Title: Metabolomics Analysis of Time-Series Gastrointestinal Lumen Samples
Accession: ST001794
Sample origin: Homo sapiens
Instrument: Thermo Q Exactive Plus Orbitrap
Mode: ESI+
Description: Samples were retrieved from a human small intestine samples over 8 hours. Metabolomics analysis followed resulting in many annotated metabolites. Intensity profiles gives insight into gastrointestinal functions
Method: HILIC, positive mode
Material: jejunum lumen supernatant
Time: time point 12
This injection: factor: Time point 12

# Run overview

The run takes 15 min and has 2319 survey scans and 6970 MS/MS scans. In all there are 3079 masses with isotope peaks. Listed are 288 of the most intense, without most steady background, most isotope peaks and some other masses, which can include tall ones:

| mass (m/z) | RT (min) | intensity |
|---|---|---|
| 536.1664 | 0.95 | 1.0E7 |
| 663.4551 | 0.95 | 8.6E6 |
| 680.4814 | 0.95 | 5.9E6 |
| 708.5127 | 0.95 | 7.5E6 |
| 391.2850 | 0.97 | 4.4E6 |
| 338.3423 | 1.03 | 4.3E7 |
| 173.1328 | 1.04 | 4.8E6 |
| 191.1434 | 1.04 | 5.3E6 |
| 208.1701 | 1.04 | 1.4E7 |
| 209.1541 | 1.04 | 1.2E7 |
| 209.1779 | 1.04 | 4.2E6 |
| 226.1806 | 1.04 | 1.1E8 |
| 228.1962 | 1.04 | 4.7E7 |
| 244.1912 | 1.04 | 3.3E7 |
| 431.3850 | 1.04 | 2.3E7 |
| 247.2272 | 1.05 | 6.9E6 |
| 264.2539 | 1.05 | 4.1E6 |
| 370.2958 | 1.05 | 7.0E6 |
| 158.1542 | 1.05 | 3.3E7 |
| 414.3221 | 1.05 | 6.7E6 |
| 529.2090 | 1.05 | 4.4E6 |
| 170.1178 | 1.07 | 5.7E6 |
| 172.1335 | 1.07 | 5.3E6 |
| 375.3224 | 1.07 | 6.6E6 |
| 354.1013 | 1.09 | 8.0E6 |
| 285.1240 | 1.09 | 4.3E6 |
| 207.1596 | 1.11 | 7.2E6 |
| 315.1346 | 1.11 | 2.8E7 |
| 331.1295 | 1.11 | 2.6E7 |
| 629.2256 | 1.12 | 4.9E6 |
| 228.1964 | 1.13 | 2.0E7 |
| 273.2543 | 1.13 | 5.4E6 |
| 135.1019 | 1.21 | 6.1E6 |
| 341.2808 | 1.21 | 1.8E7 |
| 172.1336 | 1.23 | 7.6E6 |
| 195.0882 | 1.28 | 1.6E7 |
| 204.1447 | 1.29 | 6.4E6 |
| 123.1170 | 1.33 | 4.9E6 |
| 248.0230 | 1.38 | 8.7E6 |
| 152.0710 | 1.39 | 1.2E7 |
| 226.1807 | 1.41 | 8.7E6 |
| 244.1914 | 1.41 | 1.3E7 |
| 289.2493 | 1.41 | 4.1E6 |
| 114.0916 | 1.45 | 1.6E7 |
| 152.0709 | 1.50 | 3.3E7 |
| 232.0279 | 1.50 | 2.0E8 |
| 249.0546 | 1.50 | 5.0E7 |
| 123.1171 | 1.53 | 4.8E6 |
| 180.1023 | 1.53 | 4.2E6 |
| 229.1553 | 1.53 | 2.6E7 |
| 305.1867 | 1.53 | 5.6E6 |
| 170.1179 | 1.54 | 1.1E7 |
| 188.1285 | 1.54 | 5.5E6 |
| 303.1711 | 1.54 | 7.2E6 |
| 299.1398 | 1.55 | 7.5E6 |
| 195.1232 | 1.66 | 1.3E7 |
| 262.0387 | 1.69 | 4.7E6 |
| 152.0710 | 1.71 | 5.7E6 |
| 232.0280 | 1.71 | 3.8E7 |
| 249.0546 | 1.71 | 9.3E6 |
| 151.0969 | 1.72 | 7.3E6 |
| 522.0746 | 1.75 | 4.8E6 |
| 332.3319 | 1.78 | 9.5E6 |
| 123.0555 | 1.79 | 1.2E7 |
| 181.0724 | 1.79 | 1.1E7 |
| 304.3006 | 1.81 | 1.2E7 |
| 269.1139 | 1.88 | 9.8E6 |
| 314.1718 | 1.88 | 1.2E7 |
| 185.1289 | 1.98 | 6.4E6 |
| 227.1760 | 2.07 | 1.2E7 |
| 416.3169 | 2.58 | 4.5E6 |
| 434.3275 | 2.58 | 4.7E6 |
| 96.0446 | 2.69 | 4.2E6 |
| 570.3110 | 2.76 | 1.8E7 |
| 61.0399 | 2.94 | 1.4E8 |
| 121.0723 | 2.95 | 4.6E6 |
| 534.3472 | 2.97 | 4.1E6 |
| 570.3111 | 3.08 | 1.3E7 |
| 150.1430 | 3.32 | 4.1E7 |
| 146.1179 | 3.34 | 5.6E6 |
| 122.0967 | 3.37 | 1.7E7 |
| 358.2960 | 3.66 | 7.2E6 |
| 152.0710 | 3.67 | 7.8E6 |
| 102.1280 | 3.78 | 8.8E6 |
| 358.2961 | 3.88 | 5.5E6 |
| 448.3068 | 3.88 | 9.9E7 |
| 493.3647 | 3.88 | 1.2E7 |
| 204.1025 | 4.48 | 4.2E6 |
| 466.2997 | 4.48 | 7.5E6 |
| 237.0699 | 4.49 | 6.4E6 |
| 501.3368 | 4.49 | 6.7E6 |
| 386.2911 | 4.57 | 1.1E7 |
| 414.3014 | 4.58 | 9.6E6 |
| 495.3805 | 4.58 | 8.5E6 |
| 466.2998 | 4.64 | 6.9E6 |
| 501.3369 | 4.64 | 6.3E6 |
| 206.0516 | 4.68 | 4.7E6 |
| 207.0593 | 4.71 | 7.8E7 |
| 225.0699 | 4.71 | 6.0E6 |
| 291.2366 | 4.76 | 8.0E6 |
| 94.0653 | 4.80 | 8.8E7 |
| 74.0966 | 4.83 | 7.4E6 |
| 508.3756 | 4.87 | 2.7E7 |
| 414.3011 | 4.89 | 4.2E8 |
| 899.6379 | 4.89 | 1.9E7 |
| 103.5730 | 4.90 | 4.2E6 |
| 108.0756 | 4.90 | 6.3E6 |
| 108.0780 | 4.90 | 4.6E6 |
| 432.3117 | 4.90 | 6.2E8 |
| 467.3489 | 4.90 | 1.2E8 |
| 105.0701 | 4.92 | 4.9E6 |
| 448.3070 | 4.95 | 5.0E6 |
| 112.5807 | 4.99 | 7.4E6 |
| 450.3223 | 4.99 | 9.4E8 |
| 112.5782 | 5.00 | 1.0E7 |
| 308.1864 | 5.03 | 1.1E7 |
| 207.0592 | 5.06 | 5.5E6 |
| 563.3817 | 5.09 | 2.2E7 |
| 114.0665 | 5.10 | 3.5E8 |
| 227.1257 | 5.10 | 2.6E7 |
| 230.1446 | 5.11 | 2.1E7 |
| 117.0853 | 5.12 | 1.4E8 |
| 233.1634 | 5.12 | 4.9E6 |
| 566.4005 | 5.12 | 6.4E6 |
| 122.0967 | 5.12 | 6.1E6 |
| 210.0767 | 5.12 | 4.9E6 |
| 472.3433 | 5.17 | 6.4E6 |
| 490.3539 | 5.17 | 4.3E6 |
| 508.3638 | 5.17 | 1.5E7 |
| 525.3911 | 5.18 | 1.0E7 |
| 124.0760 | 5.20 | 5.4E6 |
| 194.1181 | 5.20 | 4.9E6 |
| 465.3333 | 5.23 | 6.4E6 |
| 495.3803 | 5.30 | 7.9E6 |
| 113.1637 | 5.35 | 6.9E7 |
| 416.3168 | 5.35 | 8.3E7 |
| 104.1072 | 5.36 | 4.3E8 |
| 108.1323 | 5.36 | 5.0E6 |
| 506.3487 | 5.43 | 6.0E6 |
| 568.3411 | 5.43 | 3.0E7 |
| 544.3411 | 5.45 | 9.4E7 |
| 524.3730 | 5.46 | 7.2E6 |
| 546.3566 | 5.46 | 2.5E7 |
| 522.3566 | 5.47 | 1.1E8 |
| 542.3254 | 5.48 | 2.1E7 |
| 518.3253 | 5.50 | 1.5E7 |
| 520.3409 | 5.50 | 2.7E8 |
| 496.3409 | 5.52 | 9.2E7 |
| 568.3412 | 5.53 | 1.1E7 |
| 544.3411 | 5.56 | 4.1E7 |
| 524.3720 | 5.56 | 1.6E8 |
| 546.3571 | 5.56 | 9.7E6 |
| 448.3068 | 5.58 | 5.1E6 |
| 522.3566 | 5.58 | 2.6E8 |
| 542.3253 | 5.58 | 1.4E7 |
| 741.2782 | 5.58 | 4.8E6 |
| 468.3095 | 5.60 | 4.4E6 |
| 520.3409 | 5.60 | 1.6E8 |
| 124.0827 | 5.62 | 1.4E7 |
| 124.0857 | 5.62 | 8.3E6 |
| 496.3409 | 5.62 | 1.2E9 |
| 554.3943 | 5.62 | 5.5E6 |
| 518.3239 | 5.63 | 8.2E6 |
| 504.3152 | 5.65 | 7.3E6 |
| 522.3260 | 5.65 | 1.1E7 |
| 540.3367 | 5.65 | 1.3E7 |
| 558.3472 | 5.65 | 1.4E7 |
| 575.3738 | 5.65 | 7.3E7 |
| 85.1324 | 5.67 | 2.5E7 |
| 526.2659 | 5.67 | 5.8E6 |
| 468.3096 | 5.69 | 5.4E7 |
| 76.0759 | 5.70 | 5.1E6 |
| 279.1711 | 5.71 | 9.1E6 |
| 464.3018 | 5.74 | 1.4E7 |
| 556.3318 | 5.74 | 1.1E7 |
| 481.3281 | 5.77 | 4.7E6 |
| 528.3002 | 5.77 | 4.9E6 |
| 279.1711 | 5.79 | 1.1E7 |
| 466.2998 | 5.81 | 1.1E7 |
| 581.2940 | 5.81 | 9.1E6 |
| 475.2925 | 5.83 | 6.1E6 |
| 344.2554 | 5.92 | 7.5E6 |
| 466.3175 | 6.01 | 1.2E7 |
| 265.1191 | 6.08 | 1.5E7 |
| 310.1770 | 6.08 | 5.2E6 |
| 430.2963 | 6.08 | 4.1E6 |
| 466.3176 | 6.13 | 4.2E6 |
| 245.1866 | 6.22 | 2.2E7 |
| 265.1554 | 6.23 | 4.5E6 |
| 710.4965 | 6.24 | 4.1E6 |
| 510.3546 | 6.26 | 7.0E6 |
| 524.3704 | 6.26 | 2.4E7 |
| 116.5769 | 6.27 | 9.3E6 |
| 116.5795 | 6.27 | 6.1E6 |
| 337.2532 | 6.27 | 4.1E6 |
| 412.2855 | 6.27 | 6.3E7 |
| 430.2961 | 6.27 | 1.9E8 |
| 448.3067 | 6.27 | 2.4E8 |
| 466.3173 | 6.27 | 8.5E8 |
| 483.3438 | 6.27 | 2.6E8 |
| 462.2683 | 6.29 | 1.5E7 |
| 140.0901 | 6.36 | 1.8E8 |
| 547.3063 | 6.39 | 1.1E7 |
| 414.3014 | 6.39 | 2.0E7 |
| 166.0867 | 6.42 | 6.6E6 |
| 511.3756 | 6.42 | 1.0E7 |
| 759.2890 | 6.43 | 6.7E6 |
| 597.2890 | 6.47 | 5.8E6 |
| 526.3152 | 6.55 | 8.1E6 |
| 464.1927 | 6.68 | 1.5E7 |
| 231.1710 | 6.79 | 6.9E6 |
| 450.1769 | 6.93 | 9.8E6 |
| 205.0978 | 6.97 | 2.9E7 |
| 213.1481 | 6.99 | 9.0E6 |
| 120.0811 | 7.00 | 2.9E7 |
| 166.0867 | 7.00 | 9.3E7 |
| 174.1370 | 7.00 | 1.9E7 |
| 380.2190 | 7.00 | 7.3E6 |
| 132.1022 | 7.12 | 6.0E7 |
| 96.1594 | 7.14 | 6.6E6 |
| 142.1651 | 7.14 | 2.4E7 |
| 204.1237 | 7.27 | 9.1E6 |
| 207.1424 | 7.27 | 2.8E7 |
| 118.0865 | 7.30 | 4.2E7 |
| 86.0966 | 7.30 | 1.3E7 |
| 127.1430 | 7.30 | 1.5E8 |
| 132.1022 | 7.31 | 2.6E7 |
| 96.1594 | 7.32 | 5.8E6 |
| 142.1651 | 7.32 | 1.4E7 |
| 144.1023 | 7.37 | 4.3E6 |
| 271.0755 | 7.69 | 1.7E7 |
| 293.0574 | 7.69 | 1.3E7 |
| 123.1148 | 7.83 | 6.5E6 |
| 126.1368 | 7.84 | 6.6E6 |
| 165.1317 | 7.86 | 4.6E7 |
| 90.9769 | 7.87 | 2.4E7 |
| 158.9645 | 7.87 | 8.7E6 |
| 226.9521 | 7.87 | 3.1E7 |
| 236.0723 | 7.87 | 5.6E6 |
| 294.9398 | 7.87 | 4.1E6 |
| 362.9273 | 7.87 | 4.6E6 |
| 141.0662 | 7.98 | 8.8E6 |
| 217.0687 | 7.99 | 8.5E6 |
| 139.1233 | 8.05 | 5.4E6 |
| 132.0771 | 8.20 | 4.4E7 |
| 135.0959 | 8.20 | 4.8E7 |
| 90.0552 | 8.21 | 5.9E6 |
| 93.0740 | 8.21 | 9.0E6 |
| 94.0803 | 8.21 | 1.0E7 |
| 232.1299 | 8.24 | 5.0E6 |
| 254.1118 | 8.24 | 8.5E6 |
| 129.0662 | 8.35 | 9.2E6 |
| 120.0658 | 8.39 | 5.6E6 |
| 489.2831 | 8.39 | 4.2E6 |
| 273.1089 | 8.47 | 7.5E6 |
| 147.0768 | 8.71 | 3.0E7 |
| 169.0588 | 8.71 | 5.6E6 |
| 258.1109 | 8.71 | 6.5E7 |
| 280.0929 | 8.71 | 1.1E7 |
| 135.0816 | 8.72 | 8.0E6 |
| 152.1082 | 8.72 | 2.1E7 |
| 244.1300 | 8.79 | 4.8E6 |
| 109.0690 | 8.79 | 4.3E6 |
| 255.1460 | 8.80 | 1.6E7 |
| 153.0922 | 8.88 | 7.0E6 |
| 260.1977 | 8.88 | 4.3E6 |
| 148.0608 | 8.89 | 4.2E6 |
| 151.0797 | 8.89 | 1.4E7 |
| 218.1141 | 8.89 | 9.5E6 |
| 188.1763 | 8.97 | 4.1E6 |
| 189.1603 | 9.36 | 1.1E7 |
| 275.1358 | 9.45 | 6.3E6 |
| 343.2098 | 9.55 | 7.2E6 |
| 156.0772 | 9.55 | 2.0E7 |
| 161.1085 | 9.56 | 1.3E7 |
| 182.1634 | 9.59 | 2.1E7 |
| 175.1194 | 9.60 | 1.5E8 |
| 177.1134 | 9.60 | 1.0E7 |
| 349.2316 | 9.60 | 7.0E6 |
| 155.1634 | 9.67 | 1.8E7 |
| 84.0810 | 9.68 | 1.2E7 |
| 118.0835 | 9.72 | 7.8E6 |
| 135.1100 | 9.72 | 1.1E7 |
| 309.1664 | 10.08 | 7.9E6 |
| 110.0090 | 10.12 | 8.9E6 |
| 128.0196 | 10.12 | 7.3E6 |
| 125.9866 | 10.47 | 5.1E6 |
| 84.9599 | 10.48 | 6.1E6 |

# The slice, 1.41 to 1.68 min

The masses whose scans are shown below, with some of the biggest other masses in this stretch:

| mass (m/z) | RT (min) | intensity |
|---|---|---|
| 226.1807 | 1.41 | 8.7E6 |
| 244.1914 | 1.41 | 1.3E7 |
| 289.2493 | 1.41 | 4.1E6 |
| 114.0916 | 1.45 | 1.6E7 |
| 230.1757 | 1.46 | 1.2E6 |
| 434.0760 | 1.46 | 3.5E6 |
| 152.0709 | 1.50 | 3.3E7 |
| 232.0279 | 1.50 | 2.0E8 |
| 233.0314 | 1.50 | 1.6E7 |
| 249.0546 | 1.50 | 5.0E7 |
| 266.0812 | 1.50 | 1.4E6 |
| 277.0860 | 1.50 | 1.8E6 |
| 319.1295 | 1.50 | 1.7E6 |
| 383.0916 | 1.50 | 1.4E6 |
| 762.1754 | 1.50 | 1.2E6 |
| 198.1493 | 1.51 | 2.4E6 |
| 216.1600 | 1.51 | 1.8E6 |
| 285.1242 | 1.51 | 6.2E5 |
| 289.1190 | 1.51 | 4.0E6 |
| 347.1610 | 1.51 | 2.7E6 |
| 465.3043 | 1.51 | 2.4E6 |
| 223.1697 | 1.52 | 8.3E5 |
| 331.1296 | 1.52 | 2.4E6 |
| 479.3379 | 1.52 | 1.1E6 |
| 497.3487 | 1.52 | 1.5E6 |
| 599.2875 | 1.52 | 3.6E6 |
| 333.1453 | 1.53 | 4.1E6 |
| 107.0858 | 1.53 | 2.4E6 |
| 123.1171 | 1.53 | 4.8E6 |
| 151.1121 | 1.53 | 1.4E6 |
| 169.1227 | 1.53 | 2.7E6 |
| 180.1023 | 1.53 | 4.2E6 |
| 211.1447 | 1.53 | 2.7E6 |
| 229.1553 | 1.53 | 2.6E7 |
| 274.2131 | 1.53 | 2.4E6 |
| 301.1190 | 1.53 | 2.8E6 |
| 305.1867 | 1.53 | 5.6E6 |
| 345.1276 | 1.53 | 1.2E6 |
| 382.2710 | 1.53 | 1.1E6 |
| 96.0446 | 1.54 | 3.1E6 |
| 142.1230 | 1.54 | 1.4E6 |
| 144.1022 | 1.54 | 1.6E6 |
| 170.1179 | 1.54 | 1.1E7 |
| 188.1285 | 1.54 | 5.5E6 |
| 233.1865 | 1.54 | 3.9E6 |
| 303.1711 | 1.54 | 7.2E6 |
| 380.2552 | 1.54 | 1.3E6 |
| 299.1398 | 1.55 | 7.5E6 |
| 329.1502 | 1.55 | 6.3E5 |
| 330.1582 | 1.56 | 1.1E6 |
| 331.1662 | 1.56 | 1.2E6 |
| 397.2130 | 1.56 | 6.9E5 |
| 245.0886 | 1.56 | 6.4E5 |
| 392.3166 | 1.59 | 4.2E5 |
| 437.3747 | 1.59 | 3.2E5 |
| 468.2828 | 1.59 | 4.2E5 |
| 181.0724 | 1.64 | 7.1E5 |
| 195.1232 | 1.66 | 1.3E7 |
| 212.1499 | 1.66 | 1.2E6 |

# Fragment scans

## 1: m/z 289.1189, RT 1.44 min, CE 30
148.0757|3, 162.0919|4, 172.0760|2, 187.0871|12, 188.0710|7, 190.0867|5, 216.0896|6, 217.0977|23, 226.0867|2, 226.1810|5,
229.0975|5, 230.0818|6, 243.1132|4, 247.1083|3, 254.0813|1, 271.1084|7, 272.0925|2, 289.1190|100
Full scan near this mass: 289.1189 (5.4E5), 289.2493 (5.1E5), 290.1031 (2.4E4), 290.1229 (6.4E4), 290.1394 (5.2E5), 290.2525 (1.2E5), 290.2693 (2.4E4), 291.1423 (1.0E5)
The ion is C15H17N2O4+.
Peak formulas, by exact mass: m/z 148.0757 C9H10NO+; m/z 162.0919 C10H12NO+; m/z 172.0760 C11H10NO+; m/z 187.0871 C11H11N2O+; m/z 188.0710 C11H10NO2+; m/z 190.0867 C11H12NO2+ (C4H5NO2 lost); m/z 216.0896 C12H12N2O2+•; m/z 217.0977 C12H13N2O2+ (C3H4O2 lost); m/z 226.0867 C14H12NO2+ (CH5NO2 lost); m/z 229.0975 C13H13N2O2+ (C2H4O2 lost); m/z 230.0818 C13H12NO3+ (C2H5NO lost); m/z 243.1132 C14H15N2O2+ (CH2O2 lost); m/z 247.1083 C13H15N2O3+ (C2H2O lost); m/z 254.0813 C15H12NO3+ (H2O + NH3 lost); m/z 271.1084 C15H15N2O3+ (H2O lost); m/z 272.0925 C15H14NO4+ (NH3 lost); m/z 289.1190 precursor

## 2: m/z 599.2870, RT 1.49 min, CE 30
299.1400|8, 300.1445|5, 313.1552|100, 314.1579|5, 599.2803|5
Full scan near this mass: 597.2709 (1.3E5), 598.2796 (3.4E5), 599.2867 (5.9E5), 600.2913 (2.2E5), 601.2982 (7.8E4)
Ion C34H39N4O6+, likely [M+H]+ of C34H38N4O6; structure open. Likely class: Tetrapyrroles and derivatives.
Possible structures for C34H38N4O6 [M+H]+ (probability): C=CC1=C(C)C(=Cc2[nH]c(Cc3[nH]c(C=C4NC(=O)C(C)=C4C=C)c(C)c3CCC(=O)O)c(CCC(=O)OC)c2C)NC1=O, p=21%; C=CC1=C(C)C(=Cc2[nH]c(Cc3[nH]c(C=C4NC(=O)C(C)=C4C=C)c(C)c3CCC(=O)OC)c(CCC(=O)O)c2C)NC1=O, p=7%; C=CC1=C(C)C(=O)NC1=Cc1[nH]c(Cc2[nH]c(C=C3NC(=O)C(C)=C3C=C)c(C)c2CCC(=O)OC)c(CCC(=O)O)c1C, p=7%; COc1cc(-c2ccc(N(C)CCN(C)c3ccc(-c4cc(OC)c(C(C)=O)c(OC)c4)nc3)cn2)cc(OC)c1C(C)=O, p=6%; C=CC1=C(C)C(=Cc2[nH]c(Cc3[nH]c(C=C4NC(=O)C(C=C)=C4C)c(C)c3CCC(=O)OC)c(CCC(=O)O)c2C)NC1=O, p=4%; other, p=55%
Peak formulas, by exact mass: m/z 299.1400 C17H19N2O3+; m/z 300.1445 C14H22NO6+; m/z 313.1552 C18H21N2O3+

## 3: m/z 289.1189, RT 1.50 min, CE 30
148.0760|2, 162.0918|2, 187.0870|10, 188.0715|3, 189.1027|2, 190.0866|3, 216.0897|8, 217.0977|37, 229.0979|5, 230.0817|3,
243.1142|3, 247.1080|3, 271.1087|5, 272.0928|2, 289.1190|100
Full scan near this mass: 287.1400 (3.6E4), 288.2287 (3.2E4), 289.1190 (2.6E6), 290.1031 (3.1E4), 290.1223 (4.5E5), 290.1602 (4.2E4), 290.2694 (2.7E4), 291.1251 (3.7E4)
The ion is C15H17N2O4+.
Peak formulas, by exact mass: m/z 148.0760 C9H10NO+; m/z 162.0918 C10H12NO+; m/z 187.0870 C11H11N2O+; m/z 188.0715 C11H10NO2+; m/z 189.1027 C11H13N2O+; m/z 190.0866 C11H12NO2+ (C4H5NO2 lost); m/z 216.0897 C12H12N2O2+•; m/z 217.0977 C12H13N2O2+ (C3H4O2 lost); m/z 229.0979 C13H13N2O2+ (C2H4O2 lost); m/z 230.0817 C13H12NO3+ (C2H5NO lost); m/z 243.1142 C14H15N2O2+ (CH2O2 lost); m/z 247.1080 C13H15N2O3+ (C2H2O lost); m/z 271.1087 C15H15N2O3+ (H2O lost); m/z 272.0928 C15H14NO4+ (NH3 lost); m/z 289.1190 precursor

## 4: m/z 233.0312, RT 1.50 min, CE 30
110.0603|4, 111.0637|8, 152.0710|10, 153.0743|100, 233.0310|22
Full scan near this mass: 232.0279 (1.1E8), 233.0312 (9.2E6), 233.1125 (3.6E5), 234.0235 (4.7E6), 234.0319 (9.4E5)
The ion is C8H10NO5S+. What was isolated is the M+1 isotope of that ion.

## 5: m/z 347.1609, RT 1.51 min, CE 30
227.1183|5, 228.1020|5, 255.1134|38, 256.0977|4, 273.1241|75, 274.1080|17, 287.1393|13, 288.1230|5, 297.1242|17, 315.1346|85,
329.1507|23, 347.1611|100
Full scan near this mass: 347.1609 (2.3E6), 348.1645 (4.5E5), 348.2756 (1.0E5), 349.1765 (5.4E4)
The ion is C18H23N2O5+.
Peak formulas, by exact mass: m/z 227.1183 C14H15N2O+; m/z 228.1020 C14H14NO2+; m/z 255.1134 C15H15N2O2+ (C3H8O3 lost); m/z 256.0977 C15H14NO3+ (C3H9NO2 lost); m/z 273.1241 C15H17N2O3+ (C3H6O2 lost); m/z 274.1080 C15H16NO4+ (C3H7NO lost); m/z 287.1393 C16H19N2O3+ (C2H4O2 lost); m/z 288.1230 C16H18NO4+ (C2H5NO lost); m/z 297.1242 C17H17N2O3+; m/z 315.1346 C17H19N2O4+ (CH4O lost); m/z 329.1507 C18H21N2O4+ (H2O lost); m/z 347.1611 precursor

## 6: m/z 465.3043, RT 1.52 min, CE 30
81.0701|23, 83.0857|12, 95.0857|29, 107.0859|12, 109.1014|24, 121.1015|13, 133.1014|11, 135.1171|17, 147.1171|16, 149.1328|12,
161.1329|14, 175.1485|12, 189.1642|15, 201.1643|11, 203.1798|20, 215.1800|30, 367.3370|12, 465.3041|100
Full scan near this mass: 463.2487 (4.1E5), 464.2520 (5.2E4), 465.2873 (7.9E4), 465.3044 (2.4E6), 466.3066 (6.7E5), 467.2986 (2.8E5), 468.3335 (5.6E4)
The ion is C27H45O4S+. Likely class: Steroids and steroid derivatives.
Peak formulas, by exact mass: m/z 81.0701 C6H9+; m/z 83.0857 C6H11+; m/z 95.0857 C7H11+; m/z 107.0859 C8H11+; m/z 109.1014 C8H13+; m/z 121.1015 C9H13+; m/z 133.1014 C10H13+; m/z 135.1171 C10H15+; m/z 147.1171 C11H15+; m/z 149.1328 C11H17+; m/z 161.1329 C12H17+; m/z 175.1485 C13H19+; m/z 189.1642 C14H21+; m/z 201.1643 C15H21+; m/z 203.1798 C15H23+; m/z 215.1800 C16H23+; m/z 367.3370 C27H43+ (H2O4S lost); m/z 465.3041 precursor

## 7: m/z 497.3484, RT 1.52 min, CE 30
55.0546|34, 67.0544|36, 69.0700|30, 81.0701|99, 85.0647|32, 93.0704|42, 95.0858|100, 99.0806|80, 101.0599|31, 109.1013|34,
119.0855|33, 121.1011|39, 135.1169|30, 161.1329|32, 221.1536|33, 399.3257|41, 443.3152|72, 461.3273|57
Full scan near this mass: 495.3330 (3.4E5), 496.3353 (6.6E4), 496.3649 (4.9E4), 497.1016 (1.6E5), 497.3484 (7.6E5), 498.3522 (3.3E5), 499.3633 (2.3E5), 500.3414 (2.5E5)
Ion formula probably C28H49O7+. Another ion of the same compound would help confirm this.
Peak formulas, by exact mass: m/z 55.0546 C4H7+; m/z 67.0544 C5H7+; m/z 69.0700 C5H9+; m/z 81.0701 C6H9+; m/z 85.0647 C5H9O+; m/z 93.0704 C7H9+; m/z 95.0858 C7H11+; m/z 99.0806 C6H11O+; m/z 101.0599 C5H9O2+; m/z 109.1013 C8H13+; m/z 119.0855 C9H11+; m/z 121.1011 C9H13+; m/z 135.1169 C10H15+; m/z 161.1329 C12H17+; m/z 221.1536 C14H21O2+; m/z 399.3257 C27H43O2+; m/z 461.3273 C28H45O5+ (2 H2O lost)

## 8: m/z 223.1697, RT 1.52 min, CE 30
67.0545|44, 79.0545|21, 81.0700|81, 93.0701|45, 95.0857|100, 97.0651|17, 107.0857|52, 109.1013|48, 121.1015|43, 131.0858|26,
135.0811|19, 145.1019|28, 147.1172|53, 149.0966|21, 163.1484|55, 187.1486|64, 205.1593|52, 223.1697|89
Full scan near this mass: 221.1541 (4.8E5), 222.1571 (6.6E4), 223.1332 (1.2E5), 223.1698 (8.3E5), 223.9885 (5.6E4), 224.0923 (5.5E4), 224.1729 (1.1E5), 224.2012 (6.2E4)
The ion is C14H23O2+.
Peak formulas, by exact mass: m/z 67.0545 C5H7+; m/z 79.0545 C6H7+; m/z 81.0700 C6H9+; m/z 93.0701 C7H9+; m/z 95.0857 C7H11+; m/z 97.0651 C6H9O+; m/z 107.0857 C8H11+; m/z 109.1013 C8H13+; m/z 121.1015 C9H13+; m/z 135.0811 C9H11O+ (C5H12O lost); m/z 145.1019 C11H13+; m/z 147.1172 C11H15+ (C3H8O2 lost); m/z 149.0966 C10H13O+ (C4H10O lost); m/z 163.1484 C12H19+ (C2H4O2 lost); m/z 187.1486 C14H19+ (2 H2O lost); m/z 205.1593 C14H21O+ (H2O lost); m/z 223.1697 precursor

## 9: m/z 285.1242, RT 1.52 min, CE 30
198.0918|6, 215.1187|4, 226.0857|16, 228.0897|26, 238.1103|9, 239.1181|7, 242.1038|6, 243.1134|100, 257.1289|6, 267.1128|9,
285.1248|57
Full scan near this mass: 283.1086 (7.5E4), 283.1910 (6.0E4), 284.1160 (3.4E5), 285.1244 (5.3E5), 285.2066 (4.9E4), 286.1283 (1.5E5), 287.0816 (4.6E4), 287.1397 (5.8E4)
Ion C16H17N2O3+, likely [M+H]+ of C16H16N2O3; structure open.
Peak formulas, by exact mass: m/z 198.0918 C13H12NO+ (C3H5NO2 lost); m/z 215.1187 C13H15N2O+ (C3H2O2 lost); m/z 228.0897 C13H12N2O2+•; m/z 239.1181 C15H15N2O+ (CH2O2 lost); m/z 243.1134 C14H15N2O2+ (C2H2O lost); m/z 257.1289 C15H17N2O2+ (CO lost); m/z 267.1128 C16H15N2O2+ (H2O lost); m/z 285.1248 precursor

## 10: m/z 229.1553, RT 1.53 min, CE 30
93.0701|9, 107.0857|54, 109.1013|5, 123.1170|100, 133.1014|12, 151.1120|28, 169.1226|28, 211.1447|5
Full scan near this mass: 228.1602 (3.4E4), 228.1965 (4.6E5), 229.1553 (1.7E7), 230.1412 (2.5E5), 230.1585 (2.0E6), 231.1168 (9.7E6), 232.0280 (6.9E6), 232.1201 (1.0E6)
Ion C11H21N2O3+, likely [M+H]+ of C11H20N2O3; structure open.
Peak formulas, by exact mass: m/z 93.0701 C7H9+; m/z 107.0857 C8H11+; m/z 109.1013 C8H13+; m/z 123.1170 C9H15+; m/z 133.1014 C10H13+; m/z 151.1120 C10H15O+ (CH6N2O2 lost); m/z 169.1226 C10H17O2+ (CH4N2O lost); m/z 211.1447 C11H19N2O2+ (H2O lost)

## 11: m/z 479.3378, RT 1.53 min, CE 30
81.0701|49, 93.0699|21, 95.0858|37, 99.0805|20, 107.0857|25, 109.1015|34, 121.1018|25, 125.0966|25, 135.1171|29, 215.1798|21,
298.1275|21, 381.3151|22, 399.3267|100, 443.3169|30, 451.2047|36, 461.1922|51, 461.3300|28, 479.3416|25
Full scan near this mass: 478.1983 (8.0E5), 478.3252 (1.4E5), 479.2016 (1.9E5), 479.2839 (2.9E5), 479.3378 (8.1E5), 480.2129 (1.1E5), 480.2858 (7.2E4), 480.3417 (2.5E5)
Ion formula probably C28H47O6+.
Peak formulas, by exact mass: m/z 81.0701 C6H9+; m/z 93.0699 C7H9+; m/z 95.0858 C7H11+; m/z 99.0805 C6H11O+; m/z 107.0857 C8H11+; m/z 109.1015 C8H13+; m/z 121.1018 C9H13+; m/z 125.0966 C8H13O+; m/z 135.1171 C10H15+; m/z 215.1798 C16H23+; m/z 381.3151 C27H41O+; m/z 399.3267 C27H43O2+ (CH4O4 lost); m/z 443.3169 C28H43O4+ (2 H2O lost); m/z 479.3416 precursor

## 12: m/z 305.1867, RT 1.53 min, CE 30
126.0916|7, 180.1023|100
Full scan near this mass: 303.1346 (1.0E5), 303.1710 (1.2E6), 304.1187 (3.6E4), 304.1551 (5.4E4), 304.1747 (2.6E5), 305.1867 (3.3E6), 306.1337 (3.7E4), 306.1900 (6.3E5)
Level 4: C17H24N2O3 | [M+H]+.
Peak formulas, by exact mass: m/z 126.0916 C7H12NO+; m/z 180.1023 C10H14NO2+

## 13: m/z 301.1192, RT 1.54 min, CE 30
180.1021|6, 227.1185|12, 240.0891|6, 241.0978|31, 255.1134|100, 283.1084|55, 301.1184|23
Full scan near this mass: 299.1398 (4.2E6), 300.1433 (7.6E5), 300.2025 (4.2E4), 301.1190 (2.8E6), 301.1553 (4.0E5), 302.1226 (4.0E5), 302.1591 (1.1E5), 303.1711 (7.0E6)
The ion is C16H17N2O4+.
Peak formulas, by exact mass: m/z 180.1021 C10H14NO2+; m/z 227.1185 C14H15N2O+ (C2H2O3 lost); m/z 241.0978 C14H13N2O2+ (C2H4O2 lost); m/z 255.1134 C15H15N2O2+ (CH2O2 lost); m/z 283.1084 C16H15N2O3+ (H2O lost); m/z 301.1184 precursor

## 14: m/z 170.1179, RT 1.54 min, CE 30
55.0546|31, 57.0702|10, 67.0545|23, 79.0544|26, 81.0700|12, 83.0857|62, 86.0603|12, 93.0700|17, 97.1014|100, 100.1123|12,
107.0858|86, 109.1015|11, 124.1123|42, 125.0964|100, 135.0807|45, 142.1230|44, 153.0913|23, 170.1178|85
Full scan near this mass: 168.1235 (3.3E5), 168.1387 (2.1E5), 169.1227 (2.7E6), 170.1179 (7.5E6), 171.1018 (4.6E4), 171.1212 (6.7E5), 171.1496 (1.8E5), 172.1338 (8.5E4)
The ion is C9H16NO2+.
Peak formulas, by exact mass: m/z 55.0546 C4H7+; m/z 57.0702 C4H9+; m/z 67.0545 C5H7+; m/z 79.0544 C6H7+ (C3H9NO2 lost); m/z 81.0700 C6H9+ (C3H7NO2 lost); m/z 83.0857 C6H11+ (C3H5NO2 lost); m/z 86.0603 C4H8NO+ (C5H8O lost); m/z 93.0700 C7H9+ (C2H7NO2 lost); m/z 97.1014 C7H13+ (C2H3NO2 lost); m/z 100.1123 C6H14N+ (C3H2O2 lost); m/z 107.0858 C8H11+ (CH5NO2 lost); m/z 109.1015 C8H13+ (CH3NO2 lost); m/z 124.1123 C8H14N+ (CH2O2 lost); m/z 125.0964 C8H13O+ (CH3NO lost); m/z 135.0807 C9H11O+ (H2O + NH3 lost); m/z 142.1230 C8H16NO+ (CO lost); m/z 153.0913 C9H13O2+ (NH3 lost); m/z 170.1178 precursor

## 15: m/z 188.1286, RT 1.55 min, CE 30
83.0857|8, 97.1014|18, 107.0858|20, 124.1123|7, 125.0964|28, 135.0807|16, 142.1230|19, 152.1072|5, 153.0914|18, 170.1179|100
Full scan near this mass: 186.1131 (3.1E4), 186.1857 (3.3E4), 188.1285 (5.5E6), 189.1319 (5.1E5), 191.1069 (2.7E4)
The ion is C9H18NO3+. Likely class: Fatty Acyls.
Peak formulas, by exact mass: m/z 83.0857 C6H11+; m/z 97.1014 C7H13+ (C2H5NO3 lost); m/z 107.0858 C8H11+; m/z 124.1123 C8H14N+ (CH2O2 + H2O lost); m/z 125.0964 C8H13O+ (CH5NO2 lost); m/z 135.0807 C9H11O+ (2 H2O + NH3 lost); m/z 142.1230 C8H16NO+ (CH2O2 lost); m/z 152.1072 C9H14NO+ (2 H2O lost); m/z 153.0914 C9H13O2+ (H2O + NH3 lost); m/z 170.1179 C9H16NO2+ (H2O lost)

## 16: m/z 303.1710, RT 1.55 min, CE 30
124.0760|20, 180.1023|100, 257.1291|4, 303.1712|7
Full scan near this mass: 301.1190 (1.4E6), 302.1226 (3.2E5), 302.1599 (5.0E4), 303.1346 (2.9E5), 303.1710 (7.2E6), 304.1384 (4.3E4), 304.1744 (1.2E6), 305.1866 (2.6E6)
Ion formula probably C17H23N2O3+.
Peak formulas, by exact mass: m/z 124.0760 C7H10NO+; m/z 180.1023 C10H14NO2+; m/z 257.1291 C15H17N2O2+ (C2H6O lost); m/z 303.1712 precursor

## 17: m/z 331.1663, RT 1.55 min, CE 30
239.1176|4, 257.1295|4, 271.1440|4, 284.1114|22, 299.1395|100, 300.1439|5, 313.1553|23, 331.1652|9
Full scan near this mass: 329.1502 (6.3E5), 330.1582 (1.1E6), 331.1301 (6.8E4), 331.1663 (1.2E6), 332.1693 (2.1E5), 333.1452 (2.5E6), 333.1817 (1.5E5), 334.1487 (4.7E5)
Ion C18H23N2O4+, likely [M+H]+ of C18H22N2O4; structure open.
Possible structures for C18H22N2O4 [M+H]+ (probability): CCC1=C(C)C(=Cc2[nH]c(C=O)c(CCC(=O)OC)c2C)NC1=O, p=6%; CCC1=C(C)C(=O)NC1=Cc1[nH]c(C=O)c(CCC(=O)OC)c1C, p=5%; C=CC1=C(C)C(=O)NC1=Cc1[nH]c(COC)c(CCC(=O)O)c1C, p=4%; other, p=85%
Peak formulas, by exact mass: m/z 239.1176 C15H15N2O+ (C3H8O3 lost); m/z 257.1295 C15H17N2O2+ (C3H6O2 lost); m/z 271.1440 C16H19N2O2+ (C2H4O2 lost); m/z 299.1395 C17H19N2O3+ (CH4O lost); m/z 313.1553 C18H21N2O3+ (H2O lost); m/z 331.1652 precursor

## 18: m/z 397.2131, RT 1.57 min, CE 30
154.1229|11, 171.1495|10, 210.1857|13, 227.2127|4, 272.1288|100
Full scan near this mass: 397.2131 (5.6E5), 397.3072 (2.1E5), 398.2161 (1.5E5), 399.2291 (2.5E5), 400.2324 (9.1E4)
Ion formula probably C23H29N2O4+. A better scan would help confirm this.
Peak formulas, by exact mass: m/z 154.1229 C9H16NO+; m/z 171.1495 C9H19N2O+; m/z 210.1857 C13H24NO+; m/z 272.1288 C16H18NO3+

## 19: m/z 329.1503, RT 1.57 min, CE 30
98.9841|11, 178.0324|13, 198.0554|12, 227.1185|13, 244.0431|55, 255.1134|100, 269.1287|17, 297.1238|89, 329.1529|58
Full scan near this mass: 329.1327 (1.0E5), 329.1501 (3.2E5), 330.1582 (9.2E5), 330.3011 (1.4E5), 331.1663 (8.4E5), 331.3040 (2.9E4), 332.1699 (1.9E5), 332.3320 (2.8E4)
Losses from the precursor: CH4O to 297.1238, C2H4O2 to 269.1287.

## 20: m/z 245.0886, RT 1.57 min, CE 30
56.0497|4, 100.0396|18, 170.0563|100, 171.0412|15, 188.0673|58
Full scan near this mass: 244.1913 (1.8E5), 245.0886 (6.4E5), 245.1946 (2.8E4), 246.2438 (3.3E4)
Ion C8H13N4O5+, likely [M+H]+ of C8H12N4O5; structure open. Likely class: Carboxylic acids and derivatives.
Peak formulas, by exact mass: m/z 56.0497 C3H6N+; m/z 100.0396 C4H6NO2+; m/z 170.0563 C6H8N3O3+ (C2H5NO2 lost); m/z 171.0412 C6H7N2O4+ (C2H6N2O lost); m/z 188.0673 C6H10N3O4+ (C2H3NO lost)

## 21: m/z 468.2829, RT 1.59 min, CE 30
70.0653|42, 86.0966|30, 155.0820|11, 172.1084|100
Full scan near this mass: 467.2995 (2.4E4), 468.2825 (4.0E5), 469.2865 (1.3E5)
Ion formula probably C22H38N5O6+.
Peak formulas, by exact mass: m/z 70.0653 C4H8N+; m/z 86.0966 C5H12N+; m/z 155.0820 C7H11N2O2+; m/z 172.1084 C7H14N3O2+

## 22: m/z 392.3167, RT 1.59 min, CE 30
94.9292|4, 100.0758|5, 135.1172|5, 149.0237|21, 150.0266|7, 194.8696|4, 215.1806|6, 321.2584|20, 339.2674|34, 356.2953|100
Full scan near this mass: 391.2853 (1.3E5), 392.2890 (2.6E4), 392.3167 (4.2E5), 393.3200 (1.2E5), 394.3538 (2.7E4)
Ion C24H42NO3+, likely [M+H]+ of C24H41NO3; structure open. Likely class: Steroids and steroid derivatives.
Possible structures for C24H41NO3 [M+H]+ (probability): CC(CCC(N)=O)C1CCC2C3CCC4CC(O)CCC4(C)C3CC(O)C12C, p=48%; CC(CCC(N)=O)C1CCC2C3C(O)CC4CC(O)CCC4(C)C3CCC12C, p=8%; other, p=44%
Peak formulas, by exact mass: m/z 100.0758 C5H10NO+; m/z 135.1172 C10H15+; m/z 149.0237 C8H5O3+; m/z 215.1806 C16H23+; m/z 321.2584 C24H33+; m/z 356.2953 C24H38NO+ (2 H2O lost)

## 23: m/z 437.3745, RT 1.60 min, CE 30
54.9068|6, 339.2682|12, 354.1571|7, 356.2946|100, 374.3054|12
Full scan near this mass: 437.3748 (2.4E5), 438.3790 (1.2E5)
The ion is C26H49N2O3+. A better scan would help confirm this.

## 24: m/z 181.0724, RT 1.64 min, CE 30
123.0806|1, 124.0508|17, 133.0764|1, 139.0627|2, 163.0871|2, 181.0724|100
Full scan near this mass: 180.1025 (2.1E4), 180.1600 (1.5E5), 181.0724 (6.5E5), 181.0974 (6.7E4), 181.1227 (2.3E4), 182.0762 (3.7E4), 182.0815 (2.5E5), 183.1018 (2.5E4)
Likely Theophylline, Cn1c(=O)c2[nH]cnc2n(C)c1=O (C7H8N4O2, [M+H]+). Likely class: Imidazopyrimidines.
Possible structures for C7H8N4O2 [M+H]+ (probability): Theophylline, Cn1c(=O)c2[nH]cnc2n(C)c1=O, p=76%; Paraxanthine, Cn1c(O)nc2ncn(C)c2c1=O, p=11%; other, p=13%
Peak formulas, by exact mass: m/z 124.0508 C5H6N3O+ (C2H3NO lost); m/z 181.0724 precursor

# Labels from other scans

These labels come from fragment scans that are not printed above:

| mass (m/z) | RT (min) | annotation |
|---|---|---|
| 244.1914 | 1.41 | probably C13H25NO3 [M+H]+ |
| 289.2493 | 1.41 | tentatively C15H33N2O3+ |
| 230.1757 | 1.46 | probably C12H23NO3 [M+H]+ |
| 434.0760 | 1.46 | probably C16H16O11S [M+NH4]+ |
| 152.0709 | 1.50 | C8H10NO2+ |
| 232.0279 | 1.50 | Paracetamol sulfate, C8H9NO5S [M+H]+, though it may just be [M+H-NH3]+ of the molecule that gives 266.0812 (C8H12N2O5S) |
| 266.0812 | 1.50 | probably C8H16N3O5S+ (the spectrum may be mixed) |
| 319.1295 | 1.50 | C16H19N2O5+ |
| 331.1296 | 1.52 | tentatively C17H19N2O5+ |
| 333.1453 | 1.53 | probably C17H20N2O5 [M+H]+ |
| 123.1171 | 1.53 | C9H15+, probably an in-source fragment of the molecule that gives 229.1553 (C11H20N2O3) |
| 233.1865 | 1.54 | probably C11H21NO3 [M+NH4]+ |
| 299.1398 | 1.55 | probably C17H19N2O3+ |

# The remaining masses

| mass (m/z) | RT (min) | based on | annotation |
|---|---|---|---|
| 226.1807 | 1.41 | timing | probably [M+H-H2O]+ of the molecule that gives 244.1914 (C13H25NO3) |
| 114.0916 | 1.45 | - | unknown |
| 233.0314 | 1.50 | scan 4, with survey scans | probably an isotope peak of 232.0279 |
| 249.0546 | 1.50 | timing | probably [M+NH4]+ of the molecule that gives 232.0279 (Paracetamol sulfate) |
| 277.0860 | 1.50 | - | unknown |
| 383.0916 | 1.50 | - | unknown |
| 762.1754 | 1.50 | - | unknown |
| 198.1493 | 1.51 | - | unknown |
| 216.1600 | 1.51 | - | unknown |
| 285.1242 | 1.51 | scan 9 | probably C16H16N2O3 [M+H]+ |
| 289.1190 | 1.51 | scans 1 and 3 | C15H17N2O4+ |
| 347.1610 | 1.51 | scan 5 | C18H23N2O5+ |
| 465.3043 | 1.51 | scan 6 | C27H45O4S+ |
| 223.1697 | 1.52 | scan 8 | C14H23O2+ |
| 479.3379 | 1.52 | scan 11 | tentatively C28H47O6+ |
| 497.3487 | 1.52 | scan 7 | tentatively C28H49O7+ |
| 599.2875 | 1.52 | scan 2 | probably C34H38N4O6 [M+H]+ |
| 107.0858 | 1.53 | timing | probably an in-source fragment of the molecule that gives 229.1553 (C11H20N2O3) |
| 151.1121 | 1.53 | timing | probably an in-source fragment of the molecule that gives 229.1553 (C11H20N2O3) |
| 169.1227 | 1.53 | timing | probably an in-source fragment of the molecule that gives 229.1553 (C11H20N2O3) |
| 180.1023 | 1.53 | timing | probably an in-source fragment of the molecule that gives 305.1867 (C17H24N2O3) |
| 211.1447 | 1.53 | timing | probably [M+H-H2O]+ of the molecule that gives 229.1553 (C11H20N2O3) |
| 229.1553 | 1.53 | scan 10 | probably C11H20N2O3 [M+H]+ |
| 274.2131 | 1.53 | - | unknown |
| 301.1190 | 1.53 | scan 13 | C16H17N2O4+ |
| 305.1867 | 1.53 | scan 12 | probably C17H24N2O3 [M+H]+ |
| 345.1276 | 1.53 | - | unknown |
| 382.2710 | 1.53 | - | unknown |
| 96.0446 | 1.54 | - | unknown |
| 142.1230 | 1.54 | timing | probably an in-source fragment of the molecule that gives 188.1285 (C9H18NO3+) |
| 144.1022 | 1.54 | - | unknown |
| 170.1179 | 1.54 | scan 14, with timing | C9H16NO2+, probably an in-source fragment of the molecule that gives 188.1285 (C9H18NO3+) |
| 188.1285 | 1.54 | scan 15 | C9H18NO3+ |
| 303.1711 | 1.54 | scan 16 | tentatively C17H23N2O3+ |
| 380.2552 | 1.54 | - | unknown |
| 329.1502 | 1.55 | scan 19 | unknown |
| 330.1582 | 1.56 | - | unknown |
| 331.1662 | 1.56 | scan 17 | probably C18H22N2O4 [M+H]+ |
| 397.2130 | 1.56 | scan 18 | tentatively C23H29N2O4+ |
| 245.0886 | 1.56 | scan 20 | probably C8H12N4O5 [M+H]+ |
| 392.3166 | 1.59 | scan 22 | probably C24H41NO3 [M+H]+ |
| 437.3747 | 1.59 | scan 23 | probably C26H49N2O3+ |
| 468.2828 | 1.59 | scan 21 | tentatively C22H38N5O6+ |
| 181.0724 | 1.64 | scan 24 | likely Theophylline, C7H8N4O2 [M+H]+ |
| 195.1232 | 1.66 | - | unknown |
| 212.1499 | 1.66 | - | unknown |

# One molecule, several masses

- At 1.41 min, 2 masses probably come from one molecule, C13H25NO3: 244.1914 [M+H]+ and 226.1807 [M+H-H2O]+.
- At 1.50 min, 2 masses probably come from one molecule, Paracetamol sulfate (C8H9NO5S): 232.0279 [M+H]+ and 249.0546 [M+NH4]+.
- At 1.53 min, 6 masses probably come from one molecule, C11H20N2O3: 229.1553 [M+H]+, 211.1447 [M+H-H2O]+, 107.0858 fragment, 123.1171 fragment, 151.1121 fragment and 169.1227 fragment.
- At 1.53 min, 2 masses probably come from one molecule, C17H24N2O3: 305.1867 [M+H]+ and 180.1023 fragment.